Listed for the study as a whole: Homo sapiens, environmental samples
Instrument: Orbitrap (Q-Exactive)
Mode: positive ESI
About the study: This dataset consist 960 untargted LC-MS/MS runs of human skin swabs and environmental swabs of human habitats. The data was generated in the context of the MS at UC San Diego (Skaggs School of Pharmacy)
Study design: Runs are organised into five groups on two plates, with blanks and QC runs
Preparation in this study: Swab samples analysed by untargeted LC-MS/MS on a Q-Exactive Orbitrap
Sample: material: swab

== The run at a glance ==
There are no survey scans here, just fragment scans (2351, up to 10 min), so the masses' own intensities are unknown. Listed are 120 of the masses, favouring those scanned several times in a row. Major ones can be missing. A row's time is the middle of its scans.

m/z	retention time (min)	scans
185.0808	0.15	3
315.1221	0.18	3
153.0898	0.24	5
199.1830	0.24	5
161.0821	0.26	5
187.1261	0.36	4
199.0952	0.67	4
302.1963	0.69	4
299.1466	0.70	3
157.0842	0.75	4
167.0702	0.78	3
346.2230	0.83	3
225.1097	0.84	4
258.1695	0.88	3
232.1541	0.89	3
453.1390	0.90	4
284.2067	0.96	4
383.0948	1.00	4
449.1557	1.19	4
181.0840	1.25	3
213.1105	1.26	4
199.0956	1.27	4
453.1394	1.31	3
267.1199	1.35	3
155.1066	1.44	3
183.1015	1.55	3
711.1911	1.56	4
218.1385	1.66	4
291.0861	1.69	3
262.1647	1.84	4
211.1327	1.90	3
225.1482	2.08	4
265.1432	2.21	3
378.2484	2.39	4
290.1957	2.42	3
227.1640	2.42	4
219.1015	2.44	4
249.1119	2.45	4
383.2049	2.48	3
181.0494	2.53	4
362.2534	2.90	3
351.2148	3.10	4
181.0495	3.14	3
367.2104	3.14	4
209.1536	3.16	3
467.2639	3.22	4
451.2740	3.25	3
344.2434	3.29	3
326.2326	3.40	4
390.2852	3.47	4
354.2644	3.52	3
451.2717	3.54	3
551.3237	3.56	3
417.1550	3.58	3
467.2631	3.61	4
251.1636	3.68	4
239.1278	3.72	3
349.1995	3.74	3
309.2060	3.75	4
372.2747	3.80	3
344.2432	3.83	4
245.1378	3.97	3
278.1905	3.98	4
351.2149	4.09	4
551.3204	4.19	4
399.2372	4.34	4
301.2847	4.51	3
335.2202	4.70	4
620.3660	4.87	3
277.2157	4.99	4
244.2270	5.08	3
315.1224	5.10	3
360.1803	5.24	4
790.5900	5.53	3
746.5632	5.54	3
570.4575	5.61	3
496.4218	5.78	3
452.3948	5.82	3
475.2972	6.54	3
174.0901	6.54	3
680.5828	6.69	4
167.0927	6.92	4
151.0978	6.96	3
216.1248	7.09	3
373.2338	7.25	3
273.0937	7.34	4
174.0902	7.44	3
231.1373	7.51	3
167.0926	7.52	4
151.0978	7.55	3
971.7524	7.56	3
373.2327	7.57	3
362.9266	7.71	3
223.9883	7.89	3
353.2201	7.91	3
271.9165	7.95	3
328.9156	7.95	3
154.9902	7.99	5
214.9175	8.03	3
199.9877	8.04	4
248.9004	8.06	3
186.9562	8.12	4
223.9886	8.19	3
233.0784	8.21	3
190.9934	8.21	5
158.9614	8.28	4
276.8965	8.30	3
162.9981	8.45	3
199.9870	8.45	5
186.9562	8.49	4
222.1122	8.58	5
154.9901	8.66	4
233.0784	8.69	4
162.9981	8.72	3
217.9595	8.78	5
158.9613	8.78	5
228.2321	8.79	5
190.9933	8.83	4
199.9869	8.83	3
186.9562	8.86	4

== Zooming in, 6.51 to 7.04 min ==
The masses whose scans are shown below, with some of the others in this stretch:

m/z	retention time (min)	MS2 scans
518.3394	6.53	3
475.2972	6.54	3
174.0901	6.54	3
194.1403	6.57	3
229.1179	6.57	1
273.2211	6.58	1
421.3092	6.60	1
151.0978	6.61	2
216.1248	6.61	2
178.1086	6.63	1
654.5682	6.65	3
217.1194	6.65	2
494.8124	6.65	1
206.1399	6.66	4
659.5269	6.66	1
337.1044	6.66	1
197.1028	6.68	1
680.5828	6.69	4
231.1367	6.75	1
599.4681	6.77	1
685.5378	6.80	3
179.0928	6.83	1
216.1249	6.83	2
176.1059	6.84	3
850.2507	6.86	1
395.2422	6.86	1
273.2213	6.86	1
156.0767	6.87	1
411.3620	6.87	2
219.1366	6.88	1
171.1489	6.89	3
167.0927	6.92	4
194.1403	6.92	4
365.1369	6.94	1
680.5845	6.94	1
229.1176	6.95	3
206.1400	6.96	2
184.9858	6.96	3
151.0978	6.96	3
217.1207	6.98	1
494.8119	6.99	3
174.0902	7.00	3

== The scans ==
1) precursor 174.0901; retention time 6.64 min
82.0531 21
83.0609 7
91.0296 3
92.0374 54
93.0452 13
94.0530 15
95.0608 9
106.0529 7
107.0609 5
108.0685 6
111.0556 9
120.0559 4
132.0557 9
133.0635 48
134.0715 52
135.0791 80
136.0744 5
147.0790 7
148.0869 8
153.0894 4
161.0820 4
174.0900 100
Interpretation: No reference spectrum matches. No confident formula. Small ions: 161.0820 C8H9N4+, 134.0715 C7H8N3+, 132.0557 C7H6N3+, 120.0559 C6H6N3+, 107.0609 C6H7N2+.

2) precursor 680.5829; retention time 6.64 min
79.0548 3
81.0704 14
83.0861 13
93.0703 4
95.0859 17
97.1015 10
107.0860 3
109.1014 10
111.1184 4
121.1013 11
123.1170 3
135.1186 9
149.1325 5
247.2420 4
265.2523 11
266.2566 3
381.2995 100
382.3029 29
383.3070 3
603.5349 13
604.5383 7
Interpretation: C41H78NO6+; most likely C41H74O6 as [M+NH4]+. No structure assigned. Class: Glycerolipids.

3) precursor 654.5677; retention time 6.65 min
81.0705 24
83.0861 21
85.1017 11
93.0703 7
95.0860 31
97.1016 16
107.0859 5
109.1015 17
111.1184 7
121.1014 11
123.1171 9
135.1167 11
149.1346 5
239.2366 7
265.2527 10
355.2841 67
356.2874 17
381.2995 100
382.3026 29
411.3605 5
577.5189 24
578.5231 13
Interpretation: C39H76NO6+; most likely C39H72O6 as [M+NH4]+. No structure assigned. Class: Glycerolipids.

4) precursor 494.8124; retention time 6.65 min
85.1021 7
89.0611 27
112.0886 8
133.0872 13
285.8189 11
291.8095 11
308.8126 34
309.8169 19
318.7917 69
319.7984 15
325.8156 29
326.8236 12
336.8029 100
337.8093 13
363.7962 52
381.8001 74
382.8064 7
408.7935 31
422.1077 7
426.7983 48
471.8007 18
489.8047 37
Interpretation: Likely inorganic or metal-containing ion.

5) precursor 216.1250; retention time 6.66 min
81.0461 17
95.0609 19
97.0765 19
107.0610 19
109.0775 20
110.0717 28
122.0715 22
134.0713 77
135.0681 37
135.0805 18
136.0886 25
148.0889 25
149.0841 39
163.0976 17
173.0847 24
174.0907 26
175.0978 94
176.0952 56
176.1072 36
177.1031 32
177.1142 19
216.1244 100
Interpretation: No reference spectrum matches. No confident formula. Small ions: 134.0713 C7H8N3+, 122.0715 C6H8N3+, 110.0717 C5H8N3+, 107.0610 C6H7N2+, 95.0609 C5H7N2+. Possible markers: 110.0717 (histidine immonium).

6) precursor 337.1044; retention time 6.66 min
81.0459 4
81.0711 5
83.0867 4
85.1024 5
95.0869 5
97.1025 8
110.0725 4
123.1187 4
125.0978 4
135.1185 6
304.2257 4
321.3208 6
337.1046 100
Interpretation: Ion formula probably C18H18NaO5+. A better scan would help confirm this.

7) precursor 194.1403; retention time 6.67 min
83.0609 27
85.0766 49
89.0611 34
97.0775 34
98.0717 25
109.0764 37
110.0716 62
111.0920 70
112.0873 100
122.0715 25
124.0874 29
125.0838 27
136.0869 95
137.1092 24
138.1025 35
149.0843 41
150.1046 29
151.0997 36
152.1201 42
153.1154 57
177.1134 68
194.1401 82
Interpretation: Ion formula C9H16N5+; adduct and structure open.

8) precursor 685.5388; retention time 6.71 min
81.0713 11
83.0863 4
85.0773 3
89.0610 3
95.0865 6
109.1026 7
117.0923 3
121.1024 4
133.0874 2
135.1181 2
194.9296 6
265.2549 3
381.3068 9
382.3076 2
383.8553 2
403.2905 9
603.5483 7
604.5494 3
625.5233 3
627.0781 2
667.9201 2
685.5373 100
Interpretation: Ion formula probably C41H74NaO6+. This ion alone may not settle the call.

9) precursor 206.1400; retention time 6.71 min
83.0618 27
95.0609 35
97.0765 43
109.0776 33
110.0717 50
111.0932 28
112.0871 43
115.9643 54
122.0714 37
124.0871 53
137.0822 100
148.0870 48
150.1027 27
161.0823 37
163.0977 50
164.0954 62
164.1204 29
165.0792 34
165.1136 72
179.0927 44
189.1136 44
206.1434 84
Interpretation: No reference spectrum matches. No confident formula. Precursor loses NH3 to 189.1136, C2H7N to 161.0823. Small ions: 165.1136 C8H13N4+, 163.0977 C8H11N4+, 137.0822 C6H9N4+, 124.0871 C6H10N3+, 110.0717 C5H8N3+. Possible markers: 110.0717 (histidine immonium).

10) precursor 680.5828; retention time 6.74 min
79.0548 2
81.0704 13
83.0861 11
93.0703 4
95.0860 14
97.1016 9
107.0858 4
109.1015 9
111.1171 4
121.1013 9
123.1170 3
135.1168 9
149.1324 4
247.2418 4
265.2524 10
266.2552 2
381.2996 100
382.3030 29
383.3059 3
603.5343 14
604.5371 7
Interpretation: C41H78NO6+; most likely C41H74O6 as [M+NH4]+. No structure assigned. Class: Glycerolipids.

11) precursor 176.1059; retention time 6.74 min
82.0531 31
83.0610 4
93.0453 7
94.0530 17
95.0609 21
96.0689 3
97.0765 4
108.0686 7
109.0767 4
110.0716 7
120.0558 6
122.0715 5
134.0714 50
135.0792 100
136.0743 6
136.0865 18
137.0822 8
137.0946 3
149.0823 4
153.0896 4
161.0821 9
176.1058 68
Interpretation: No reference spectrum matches. No confident formula. Small ions: 161.0821 C8H9N4+, 137.0822 C6H9N4+, 136.0865 C7H10N3+, 134.0714 C7H8N3+, 110.0716 C5H8N3+.

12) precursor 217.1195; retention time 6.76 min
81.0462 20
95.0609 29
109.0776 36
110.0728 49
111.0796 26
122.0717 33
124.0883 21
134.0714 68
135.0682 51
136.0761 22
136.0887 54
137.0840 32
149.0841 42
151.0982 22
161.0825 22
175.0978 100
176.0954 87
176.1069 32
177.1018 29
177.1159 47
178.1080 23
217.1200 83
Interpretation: Ion formula probably C10H13N6+. A better scan would help confirm this.

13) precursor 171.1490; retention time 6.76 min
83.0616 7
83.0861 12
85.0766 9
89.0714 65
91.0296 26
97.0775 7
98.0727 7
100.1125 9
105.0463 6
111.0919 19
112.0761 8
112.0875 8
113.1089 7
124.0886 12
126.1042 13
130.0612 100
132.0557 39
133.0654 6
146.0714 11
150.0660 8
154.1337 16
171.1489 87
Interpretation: Ion formula probably C9H19N2O+. A better scan would help confirm this.

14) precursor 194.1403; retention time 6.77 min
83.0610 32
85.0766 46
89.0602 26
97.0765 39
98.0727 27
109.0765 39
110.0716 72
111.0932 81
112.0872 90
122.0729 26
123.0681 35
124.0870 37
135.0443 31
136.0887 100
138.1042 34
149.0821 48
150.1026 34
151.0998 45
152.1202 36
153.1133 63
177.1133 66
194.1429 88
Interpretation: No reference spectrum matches. No confident formula. Precursor loses NH3 to 177.1133, C2H7N to 149.0821. Small ions: 153.1133 C7H13N4+, 149.0821 C7H9N4+, 112.0872 C5H10N3+, 110.0716 C5H8N3+, 85.0766 C4H9N2+. Possible markers: 110.0716 (histidine immonium).

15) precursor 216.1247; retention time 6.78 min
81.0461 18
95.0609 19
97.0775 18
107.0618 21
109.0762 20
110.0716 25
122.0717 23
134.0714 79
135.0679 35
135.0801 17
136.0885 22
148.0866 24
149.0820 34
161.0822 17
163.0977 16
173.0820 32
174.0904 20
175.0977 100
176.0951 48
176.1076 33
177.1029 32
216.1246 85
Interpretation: Ion formula probably C11H14N5+. The call may need more than this one scan.

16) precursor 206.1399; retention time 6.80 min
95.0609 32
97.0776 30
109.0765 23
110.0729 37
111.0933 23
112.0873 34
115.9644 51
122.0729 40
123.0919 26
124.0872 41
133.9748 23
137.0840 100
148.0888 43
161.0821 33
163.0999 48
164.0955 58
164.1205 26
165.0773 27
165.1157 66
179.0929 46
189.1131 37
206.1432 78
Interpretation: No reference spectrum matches. No confident formula. Precursor loses NH3 to 189.1131, C2H7N to 161.0821. Small ions: 161.0821 C8H9N4+, 124.0872 C6H10N3+, 112.0873 C5H10N3+, 109.0765 C6H9N2+, 95.0609 C5H7N2+.

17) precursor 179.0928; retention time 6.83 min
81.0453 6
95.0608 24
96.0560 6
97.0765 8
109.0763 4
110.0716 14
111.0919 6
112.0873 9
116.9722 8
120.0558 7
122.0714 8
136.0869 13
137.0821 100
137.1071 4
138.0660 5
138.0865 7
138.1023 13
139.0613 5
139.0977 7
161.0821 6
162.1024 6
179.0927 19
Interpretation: C8H11N4O+; most likely C8H10N4O as [M+H]+. No structure assigned.

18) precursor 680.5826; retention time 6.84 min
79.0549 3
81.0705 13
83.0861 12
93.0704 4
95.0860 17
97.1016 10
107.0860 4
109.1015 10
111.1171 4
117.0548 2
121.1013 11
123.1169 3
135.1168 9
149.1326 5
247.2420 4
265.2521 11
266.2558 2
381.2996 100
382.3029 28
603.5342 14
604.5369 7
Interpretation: C41H78NO6+; most likely C41H74O6 as [M+NH4]+. No structure assigned. Class: Glycerolipids.

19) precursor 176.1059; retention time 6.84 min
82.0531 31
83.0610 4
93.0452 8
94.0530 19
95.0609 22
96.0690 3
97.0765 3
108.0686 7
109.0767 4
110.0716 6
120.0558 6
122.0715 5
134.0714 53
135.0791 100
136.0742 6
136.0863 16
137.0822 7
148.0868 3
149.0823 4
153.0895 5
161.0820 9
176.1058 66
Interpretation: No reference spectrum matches. No confident formula. Small ions: 161.0820 C8H9N4+, 137.0822 C6H9N4+, 134.0714 C7H8N3+, 120.0558 C6H6N3+, 110.0716 C5H8N3+.

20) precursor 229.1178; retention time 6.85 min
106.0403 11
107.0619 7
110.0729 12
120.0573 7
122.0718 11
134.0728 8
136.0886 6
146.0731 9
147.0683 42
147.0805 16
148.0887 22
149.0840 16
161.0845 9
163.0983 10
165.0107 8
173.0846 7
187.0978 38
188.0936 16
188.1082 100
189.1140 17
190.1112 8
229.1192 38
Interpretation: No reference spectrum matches. No confident formula. Small ions: 163.0983 C8H11N4+, 122.0718 C6H8N3+, 106.0403 C5H4N3+.

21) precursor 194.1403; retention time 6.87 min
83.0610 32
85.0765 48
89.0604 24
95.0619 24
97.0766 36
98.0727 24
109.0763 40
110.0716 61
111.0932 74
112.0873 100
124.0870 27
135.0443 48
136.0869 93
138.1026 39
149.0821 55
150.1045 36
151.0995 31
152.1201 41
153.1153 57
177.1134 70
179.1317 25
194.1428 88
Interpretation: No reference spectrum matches. No confident formula. Precursor loses NH3 to 177.1134, C2H7N to 149.0821. Small ions: 149.0821 C7H9N4+, 136.0869 C7H10N3+, 112.0873 C5H10N3+, 110.0716 C5H8N3+, 85.0765 C4H9N2+. Possible markers: 110.0716 (histidine immonium).

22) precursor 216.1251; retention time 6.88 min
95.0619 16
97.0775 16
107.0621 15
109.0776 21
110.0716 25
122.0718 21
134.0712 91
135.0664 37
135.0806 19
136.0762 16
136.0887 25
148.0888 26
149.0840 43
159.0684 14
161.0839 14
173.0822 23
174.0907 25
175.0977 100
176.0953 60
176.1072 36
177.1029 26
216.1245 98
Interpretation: Ion formula probably C11H14N5+. A better scan would help confirm this.

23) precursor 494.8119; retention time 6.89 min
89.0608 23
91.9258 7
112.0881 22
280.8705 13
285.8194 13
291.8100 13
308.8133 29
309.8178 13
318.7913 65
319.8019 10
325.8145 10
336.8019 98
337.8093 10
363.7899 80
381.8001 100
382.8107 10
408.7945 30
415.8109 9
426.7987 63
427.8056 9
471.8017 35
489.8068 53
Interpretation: Likely inorganic or metal-containing ion.

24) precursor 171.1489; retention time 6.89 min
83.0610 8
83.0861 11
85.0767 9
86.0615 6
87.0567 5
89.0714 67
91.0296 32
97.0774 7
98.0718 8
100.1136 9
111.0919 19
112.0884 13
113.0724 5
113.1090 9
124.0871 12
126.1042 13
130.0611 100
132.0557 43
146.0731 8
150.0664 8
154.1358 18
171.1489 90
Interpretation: Ion formula probably C9H19N2O+. A better scan would help confirm this.

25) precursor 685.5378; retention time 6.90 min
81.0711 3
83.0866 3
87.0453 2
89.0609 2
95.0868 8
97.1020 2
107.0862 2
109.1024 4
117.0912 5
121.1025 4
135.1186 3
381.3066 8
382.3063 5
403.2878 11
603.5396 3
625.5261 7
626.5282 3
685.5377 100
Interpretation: Ion formula C41H74NaO6+; adduct and structure open. This ion alone may not settle the call.

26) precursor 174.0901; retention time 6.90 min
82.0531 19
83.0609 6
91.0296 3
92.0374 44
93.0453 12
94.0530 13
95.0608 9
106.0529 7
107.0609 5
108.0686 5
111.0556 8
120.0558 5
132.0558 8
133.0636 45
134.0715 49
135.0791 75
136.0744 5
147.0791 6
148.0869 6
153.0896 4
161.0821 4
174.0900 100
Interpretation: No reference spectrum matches. No confident formula. Small ions: 161.0821 C8H9N4+, 134.0715 C7H8N3+, 132.0558 C7H6N3+, 120.0558 C6H6N3+, 107.0609 C6H7N2+.

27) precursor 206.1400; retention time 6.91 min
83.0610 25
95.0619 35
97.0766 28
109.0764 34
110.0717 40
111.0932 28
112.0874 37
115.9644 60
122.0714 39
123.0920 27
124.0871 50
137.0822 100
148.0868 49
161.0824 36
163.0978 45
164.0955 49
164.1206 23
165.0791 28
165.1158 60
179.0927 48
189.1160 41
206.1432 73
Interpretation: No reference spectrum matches. No confident formula. Precursor loses C2H7N to 161.0824. Small ions: 163.0978 C8H11N4+, 148.0868 C8H10N3+, 137.0822 C6H9N4+, 124.0871 C6H10N3+, 110.0717 C5H8N3+. Possible markers: 110.0717 (histidine immonium).

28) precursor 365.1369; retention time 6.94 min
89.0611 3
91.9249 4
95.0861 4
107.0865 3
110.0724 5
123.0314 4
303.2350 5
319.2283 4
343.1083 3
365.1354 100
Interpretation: Ion formula probably C20H22NaO5+. This ion alone may not settle the call.

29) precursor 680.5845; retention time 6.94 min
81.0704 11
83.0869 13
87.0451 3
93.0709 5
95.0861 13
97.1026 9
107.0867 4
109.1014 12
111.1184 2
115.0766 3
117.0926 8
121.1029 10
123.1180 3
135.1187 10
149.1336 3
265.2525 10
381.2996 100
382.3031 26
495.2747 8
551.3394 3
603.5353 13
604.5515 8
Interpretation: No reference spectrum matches. Tentative formulas, best first: C41H78NO6+ 0.11. Small ions: 109.1014 C8H13+, 95.0861 C7H11+, 81.0704 C6H9+.

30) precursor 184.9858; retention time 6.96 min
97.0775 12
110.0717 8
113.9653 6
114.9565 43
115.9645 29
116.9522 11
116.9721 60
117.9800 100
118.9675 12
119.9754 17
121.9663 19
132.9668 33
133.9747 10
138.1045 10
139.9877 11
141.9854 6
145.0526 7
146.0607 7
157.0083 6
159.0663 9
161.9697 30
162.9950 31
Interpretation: Likely inorganic or metal-containing ion.

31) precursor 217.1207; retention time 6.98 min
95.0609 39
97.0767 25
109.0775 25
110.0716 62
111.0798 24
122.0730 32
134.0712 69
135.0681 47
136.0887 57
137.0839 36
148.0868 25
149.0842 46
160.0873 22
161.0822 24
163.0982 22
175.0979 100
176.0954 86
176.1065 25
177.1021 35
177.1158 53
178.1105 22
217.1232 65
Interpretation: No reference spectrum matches. No confident formula. Small ions: 148.0868 C8H10N3+, 134.0712 C7H8N3+, 110.0716 C5H8N3+, 97.0767 C5H9N2+, 95.0609 C5H7N2+. Possible markers: 110.0716 (histidine immonium).

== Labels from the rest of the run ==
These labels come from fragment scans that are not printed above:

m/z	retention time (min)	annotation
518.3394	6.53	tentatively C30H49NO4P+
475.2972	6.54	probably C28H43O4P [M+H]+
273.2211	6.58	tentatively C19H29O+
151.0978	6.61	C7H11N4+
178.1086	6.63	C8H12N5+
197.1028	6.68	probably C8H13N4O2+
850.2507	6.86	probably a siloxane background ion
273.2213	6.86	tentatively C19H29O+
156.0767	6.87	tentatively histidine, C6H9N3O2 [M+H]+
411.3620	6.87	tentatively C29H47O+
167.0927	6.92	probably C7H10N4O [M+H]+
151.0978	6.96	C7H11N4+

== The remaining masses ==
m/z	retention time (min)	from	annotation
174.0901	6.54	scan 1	unknown
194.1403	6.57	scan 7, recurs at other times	probably C9H16N5+ (perhaps background, or a peak's tail)
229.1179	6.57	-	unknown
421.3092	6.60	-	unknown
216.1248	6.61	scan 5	unknown
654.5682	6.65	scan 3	probably C39H72O6 [M+NH4]+
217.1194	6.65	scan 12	tentatively C10H13N6+
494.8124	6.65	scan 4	probably an inorganic or metal-containing ion
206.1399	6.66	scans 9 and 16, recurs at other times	unknown (perhaps background, or a peak's tail)
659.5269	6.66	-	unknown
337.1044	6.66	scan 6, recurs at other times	tentatively C18H18NaO5+ (perhaps background, or a peak's tail)
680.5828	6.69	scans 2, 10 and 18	probably C41H74O6 [M+NH4]+
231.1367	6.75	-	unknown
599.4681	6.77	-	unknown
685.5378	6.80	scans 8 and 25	tentatively C41H74NaO6+
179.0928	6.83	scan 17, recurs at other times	probably C8H10N4O [M+H]+ (perhaps background, or a peak's tail)
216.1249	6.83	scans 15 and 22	tentatively C11H14N5+
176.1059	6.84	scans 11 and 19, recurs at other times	unknown (perhaps background, or a peak's tail)
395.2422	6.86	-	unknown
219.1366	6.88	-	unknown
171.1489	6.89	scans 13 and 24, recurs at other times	tentatively C9H19N2O+ (perhaps background, or a peak's tail)
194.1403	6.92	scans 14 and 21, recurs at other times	unknown (perhaps background, or a peak's tail)
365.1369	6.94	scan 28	tentatively C20H22NaO5+
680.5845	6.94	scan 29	unknown
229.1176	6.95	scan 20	unknown
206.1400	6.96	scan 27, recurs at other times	unknown (perhaps background, or a peak's tail)
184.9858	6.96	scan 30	probably an inorganic or metal-containing ion
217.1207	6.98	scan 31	unknown
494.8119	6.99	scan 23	probably an inorganic or metal-containing ion
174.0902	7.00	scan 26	unknown